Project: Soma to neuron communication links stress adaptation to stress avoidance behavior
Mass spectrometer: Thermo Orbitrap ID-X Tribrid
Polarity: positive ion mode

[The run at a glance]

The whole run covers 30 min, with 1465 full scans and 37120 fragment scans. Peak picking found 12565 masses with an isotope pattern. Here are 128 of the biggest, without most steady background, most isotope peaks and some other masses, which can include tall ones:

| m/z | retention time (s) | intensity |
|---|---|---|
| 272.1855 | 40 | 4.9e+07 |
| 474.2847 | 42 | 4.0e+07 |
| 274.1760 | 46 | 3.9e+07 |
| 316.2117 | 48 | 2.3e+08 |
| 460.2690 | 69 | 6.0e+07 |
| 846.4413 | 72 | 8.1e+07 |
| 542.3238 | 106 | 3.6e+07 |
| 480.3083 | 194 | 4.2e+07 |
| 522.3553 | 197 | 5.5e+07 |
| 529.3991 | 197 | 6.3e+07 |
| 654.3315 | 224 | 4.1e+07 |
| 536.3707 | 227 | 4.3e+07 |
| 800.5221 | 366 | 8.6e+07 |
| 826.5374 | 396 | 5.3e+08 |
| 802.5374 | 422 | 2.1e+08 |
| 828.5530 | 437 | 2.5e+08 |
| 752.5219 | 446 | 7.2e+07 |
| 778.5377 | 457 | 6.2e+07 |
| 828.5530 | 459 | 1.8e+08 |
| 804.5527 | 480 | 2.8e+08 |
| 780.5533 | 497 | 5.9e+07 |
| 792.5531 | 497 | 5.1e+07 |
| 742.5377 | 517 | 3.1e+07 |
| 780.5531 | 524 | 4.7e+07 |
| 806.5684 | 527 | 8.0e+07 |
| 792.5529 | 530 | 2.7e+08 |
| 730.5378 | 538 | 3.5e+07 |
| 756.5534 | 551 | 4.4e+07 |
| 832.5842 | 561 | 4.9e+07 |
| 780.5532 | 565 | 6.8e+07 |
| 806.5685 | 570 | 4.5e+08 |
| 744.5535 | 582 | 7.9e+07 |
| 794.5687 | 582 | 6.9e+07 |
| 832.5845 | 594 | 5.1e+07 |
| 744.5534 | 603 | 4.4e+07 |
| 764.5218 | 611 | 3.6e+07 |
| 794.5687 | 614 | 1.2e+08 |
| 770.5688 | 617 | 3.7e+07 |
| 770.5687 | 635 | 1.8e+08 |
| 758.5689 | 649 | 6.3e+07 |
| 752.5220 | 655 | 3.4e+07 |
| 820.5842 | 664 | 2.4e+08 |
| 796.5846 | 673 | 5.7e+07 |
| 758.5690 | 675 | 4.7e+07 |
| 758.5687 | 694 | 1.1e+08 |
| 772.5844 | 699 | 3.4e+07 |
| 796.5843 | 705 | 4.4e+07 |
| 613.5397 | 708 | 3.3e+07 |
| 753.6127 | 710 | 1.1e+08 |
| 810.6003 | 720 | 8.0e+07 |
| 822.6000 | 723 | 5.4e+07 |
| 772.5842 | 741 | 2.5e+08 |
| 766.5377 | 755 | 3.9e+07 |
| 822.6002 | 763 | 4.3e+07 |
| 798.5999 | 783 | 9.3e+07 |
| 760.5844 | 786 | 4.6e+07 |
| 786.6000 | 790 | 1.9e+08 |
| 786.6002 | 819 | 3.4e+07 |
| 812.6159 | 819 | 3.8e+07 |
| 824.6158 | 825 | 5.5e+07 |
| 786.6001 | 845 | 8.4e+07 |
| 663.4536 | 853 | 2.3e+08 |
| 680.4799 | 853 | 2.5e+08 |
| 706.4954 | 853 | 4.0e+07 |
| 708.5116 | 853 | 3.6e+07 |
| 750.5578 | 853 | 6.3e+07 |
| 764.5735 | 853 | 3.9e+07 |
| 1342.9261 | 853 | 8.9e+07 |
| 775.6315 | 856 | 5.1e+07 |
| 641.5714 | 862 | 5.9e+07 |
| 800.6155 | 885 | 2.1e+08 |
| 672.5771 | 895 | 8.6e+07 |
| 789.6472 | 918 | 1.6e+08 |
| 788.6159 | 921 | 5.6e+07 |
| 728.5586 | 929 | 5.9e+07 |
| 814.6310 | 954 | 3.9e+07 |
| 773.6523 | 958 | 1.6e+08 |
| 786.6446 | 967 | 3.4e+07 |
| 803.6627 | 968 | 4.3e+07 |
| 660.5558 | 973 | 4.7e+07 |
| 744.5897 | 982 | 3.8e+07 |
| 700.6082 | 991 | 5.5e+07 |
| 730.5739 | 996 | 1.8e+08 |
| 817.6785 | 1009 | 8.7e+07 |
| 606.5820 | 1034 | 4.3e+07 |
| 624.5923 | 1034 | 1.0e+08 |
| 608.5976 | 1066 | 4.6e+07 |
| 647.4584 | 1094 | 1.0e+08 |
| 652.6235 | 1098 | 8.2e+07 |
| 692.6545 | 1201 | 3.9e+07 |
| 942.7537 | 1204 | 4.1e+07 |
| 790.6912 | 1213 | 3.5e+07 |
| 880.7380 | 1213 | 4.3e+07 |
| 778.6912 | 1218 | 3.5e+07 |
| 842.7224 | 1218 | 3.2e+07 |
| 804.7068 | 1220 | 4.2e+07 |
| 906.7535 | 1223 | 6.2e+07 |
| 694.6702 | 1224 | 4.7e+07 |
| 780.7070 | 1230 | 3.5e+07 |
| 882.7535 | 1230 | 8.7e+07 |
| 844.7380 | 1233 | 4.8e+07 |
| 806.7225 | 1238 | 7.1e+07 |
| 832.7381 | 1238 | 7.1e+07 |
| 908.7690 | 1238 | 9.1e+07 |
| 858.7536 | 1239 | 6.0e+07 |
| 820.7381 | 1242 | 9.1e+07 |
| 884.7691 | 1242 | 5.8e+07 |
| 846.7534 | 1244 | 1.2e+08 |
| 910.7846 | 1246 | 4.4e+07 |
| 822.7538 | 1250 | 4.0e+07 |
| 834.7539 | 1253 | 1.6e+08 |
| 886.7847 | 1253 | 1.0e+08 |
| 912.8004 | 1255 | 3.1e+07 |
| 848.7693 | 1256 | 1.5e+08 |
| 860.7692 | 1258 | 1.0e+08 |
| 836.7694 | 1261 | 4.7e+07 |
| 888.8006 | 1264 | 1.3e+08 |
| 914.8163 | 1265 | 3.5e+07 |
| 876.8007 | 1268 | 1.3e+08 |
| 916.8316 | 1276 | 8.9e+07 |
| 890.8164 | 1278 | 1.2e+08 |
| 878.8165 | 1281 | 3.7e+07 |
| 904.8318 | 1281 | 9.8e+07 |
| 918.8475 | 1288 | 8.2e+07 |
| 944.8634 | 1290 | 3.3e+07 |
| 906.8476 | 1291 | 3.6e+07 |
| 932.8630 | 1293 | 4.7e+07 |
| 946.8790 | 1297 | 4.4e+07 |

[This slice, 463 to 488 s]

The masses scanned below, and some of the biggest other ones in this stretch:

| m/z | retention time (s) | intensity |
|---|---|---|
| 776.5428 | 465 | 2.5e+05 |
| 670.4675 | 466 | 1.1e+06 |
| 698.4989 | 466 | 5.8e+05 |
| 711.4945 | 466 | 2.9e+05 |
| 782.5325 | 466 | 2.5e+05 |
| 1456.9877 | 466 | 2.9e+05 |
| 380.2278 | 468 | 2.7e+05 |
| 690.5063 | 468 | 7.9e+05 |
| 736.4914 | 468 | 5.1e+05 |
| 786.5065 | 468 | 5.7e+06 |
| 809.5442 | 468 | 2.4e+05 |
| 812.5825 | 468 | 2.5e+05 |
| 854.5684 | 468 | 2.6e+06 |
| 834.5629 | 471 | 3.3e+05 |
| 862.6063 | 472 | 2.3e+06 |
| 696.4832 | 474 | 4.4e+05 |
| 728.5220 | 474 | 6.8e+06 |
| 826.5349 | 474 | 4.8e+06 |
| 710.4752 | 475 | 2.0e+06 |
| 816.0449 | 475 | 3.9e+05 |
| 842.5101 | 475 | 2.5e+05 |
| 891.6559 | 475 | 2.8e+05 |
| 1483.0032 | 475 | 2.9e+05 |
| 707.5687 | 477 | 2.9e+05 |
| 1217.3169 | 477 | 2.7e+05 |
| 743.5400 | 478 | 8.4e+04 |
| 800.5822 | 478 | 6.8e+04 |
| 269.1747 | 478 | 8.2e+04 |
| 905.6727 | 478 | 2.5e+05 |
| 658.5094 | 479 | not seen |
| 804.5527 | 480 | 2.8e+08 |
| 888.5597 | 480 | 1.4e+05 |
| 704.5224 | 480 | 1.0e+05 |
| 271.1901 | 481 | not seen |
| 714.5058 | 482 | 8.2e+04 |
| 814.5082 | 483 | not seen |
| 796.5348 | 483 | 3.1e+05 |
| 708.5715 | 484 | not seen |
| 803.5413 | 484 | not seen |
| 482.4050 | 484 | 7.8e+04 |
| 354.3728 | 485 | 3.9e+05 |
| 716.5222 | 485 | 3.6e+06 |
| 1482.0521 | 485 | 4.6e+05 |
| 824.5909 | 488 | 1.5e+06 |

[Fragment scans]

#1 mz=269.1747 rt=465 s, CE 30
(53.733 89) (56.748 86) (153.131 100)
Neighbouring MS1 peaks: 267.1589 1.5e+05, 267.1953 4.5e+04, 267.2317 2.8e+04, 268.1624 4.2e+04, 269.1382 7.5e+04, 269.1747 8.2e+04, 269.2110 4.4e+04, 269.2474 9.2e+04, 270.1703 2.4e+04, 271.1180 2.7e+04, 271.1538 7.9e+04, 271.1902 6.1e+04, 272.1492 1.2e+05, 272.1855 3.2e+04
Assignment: Tentative composition C15H25O4+. A better scan would help confirm this. Much of the strong signal is not assigned to this ion. The spectrum may be mixed.

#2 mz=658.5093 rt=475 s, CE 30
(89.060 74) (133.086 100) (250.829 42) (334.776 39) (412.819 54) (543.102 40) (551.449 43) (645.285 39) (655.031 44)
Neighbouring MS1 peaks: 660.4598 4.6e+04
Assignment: Ion C33H72NO11+, likely [M+NH4]+ of C33H68O11; structure open. Much of the strong signal is not assigned to this ion.

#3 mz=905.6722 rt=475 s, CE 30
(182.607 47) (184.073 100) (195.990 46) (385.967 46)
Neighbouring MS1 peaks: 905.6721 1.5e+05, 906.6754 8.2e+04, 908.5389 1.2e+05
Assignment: Tentative composition C52H94N2O8P+. A better scan would help confirm this.

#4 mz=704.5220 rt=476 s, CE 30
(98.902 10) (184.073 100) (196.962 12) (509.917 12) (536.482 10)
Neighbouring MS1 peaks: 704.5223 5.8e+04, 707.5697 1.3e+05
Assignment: Level 3: PC 30:1 | C38H74NO8P | [M+H]+.
Annotated peaks: 536.482 C37H62NO+; 184.073 C5H15NO4P+

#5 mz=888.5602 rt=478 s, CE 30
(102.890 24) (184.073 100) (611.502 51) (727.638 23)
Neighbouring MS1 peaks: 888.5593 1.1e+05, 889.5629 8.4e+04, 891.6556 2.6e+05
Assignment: Tentative composition C46H83NO13P+. A better scan would help confirm this.
Annotated peaks: 611.502 C40H67O4+; 184.073 C5H15NO4P+

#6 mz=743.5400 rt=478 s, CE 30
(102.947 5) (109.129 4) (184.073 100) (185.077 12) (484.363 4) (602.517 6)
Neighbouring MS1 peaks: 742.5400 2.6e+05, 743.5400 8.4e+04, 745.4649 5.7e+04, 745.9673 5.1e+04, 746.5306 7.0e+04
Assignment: Tentative composition C41H77NO8P+. Likely class: Glycerophospholipids. The selected precursor is its M+1 isotope peak.

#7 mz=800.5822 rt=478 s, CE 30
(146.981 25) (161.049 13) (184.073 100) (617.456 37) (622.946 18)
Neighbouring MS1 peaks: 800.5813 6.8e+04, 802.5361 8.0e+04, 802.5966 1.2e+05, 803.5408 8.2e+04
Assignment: Tentative composition C44H83NO9P+. Likely class: Glycerophospholipids. A better scan would help confirm this.
Annotated peaks: 184.073 C5H15NO4P+

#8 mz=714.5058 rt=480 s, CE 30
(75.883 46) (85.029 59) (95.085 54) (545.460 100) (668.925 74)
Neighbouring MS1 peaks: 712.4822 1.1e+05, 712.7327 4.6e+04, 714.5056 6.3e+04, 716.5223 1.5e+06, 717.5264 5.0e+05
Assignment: Tentative composition C39H73NO8P+. A better scan would help confirm this.

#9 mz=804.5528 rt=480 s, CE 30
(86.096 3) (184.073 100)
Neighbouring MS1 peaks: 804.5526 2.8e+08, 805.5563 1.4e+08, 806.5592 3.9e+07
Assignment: [M+H]+ of PC 38:7, C46H78NO8P.
Annotated peaks: 184.073 C5H15NO4P+

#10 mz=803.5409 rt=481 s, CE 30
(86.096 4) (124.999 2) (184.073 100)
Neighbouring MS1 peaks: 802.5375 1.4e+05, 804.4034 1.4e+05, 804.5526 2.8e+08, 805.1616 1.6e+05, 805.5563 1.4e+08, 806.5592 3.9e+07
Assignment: Tentative composition C46H77NO8P+. Likely class: Glycerophospholipids. The selected precursor is its M+1 isotope peak.

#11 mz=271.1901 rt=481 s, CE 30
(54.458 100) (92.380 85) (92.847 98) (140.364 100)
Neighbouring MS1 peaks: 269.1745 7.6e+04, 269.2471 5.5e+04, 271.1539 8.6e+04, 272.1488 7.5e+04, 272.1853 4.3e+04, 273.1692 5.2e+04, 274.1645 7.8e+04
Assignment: Tentative composition C15H27O4+. Another ion of the same compound would help confirm this. Much of the strong signal is not assigned to this ion.

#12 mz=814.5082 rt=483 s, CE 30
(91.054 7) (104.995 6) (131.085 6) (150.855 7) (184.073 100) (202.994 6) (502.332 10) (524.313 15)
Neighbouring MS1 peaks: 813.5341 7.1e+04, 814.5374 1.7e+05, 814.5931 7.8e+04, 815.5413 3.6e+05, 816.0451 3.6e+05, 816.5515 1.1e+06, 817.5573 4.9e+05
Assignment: Fragments with one fitting formula: 131.085 C10H11+, 91.054 C7H7+.

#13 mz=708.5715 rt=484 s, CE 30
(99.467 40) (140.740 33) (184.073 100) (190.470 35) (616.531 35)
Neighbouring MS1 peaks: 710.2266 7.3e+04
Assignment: Tentative composition C38H80N2O7P+. The selected precursor is its M+1 isotope peak.

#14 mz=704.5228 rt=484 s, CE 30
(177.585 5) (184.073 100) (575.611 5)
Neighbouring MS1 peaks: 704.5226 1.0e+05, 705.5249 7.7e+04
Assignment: Ion C38H75NO8P+, likely [M+H]+ of C38H74NO8P; structure open. Likely class: Glycerophospholipids. A better scan would help confirm this.
Annotated peaks: 184.073 C5H15NO4P+

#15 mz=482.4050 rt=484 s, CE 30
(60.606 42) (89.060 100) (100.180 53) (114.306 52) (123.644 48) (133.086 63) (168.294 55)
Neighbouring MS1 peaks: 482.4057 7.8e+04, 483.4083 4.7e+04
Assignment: Ion C25H56NO7+, likely [M+NH4]+ of C25H52O7; structure open. Much of the strong signal is not assigned to this ion.

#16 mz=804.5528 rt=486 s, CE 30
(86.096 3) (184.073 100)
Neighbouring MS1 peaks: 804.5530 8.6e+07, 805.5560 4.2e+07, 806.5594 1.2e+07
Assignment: [M+H]+ of PC 38:7, C46H78NO8P.
Annotated peaks: 184.073 C5H15NO4P+

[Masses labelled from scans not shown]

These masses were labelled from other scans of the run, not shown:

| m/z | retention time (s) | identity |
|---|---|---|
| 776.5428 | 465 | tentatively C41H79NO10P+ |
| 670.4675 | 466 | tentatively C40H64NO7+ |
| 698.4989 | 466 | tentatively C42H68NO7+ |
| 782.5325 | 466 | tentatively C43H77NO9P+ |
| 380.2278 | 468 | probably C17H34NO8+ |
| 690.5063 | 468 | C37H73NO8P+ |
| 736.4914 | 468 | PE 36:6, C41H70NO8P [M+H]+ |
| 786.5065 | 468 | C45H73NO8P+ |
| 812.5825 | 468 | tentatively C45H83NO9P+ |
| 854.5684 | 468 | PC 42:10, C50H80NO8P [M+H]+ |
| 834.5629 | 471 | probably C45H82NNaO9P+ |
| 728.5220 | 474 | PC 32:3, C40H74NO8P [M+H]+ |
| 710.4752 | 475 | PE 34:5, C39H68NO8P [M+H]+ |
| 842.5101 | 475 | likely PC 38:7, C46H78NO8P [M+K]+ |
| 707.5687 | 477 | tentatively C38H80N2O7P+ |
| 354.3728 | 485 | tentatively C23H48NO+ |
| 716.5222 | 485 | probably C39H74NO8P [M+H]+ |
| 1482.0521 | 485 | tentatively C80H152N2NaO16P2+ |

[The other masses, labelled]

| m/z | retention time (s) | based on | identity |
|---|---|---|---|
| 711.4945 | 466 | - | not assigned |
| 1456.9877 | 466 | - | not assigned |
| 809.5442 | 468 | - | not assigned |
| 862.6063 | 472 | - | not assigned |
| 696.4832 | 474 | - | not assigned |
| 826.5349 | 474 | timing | probably [M+Na]+ of the molecule that gives 842.5101 (likely PC 38:7) |
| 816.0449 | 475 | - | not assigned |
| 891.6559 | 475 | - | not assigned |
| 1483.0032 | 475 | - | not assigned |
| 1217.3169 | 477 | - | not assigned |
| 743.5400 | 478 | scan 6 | perhaps an isotope peak of C41H77NO8P+ |
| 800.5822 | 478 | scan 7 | tentatively C44H83NO9P+ |
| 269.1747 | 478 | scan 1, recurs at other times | tentatively C15H25O4+ (the spectrum may be mixed) (perhaps background, or a peak's tail) |
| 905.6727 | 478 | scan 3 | tentatively C52H94N2O8P+ |
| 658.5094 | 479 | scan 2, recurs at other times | probably C33H68O11 [M+NH4]+ (the spectrum may be mixed) (not in the survey scan, so doubtful) (perhaps background, or a peak's tail) |
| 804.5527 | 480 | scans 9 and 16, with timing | probably [M+H]+ of the molecule that gives 842.5101 (likely PC 38:7) |
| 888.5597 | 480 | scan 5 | tentatively C46H83NO13P+ |
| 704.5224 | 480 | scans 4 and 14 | PC 30:1, C38H74NO8P [M+H]+ |
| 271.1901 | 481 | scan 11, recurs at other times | tentatively C15H27O4+ (the spectrum may be mixed) (not in the survey scan, so doubtful) (perhaps background, or a peak's tail) |
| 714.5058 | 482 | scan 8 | tentatively C39H73NO8P+ |
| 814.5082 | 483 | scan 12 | not assigned |
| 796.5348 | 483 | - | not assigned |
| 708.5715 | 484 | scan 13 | perhaps an isotope peak of C38H80N2O7P+ (not in the survey scan, so doubtful) |
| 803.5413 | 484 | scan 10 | perhaps an isotope peak of C46H77NO8P+ (not in the survey scan, so doubtful) |
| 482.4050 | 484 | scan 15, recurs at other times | probably C25H52O7 [M+NH4]+ (the spectrum may be mixed) (perhaps background, or a peak's tail) |
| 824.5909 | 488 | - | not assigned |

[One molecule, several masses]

- At 475 s, 3 masses probably come from one molecule, likely PC 38:7 (C46H78NO8P): 842.5101 [M+K]+, 804.5527 [M+H]+ and 826.5349 [M+Na]+.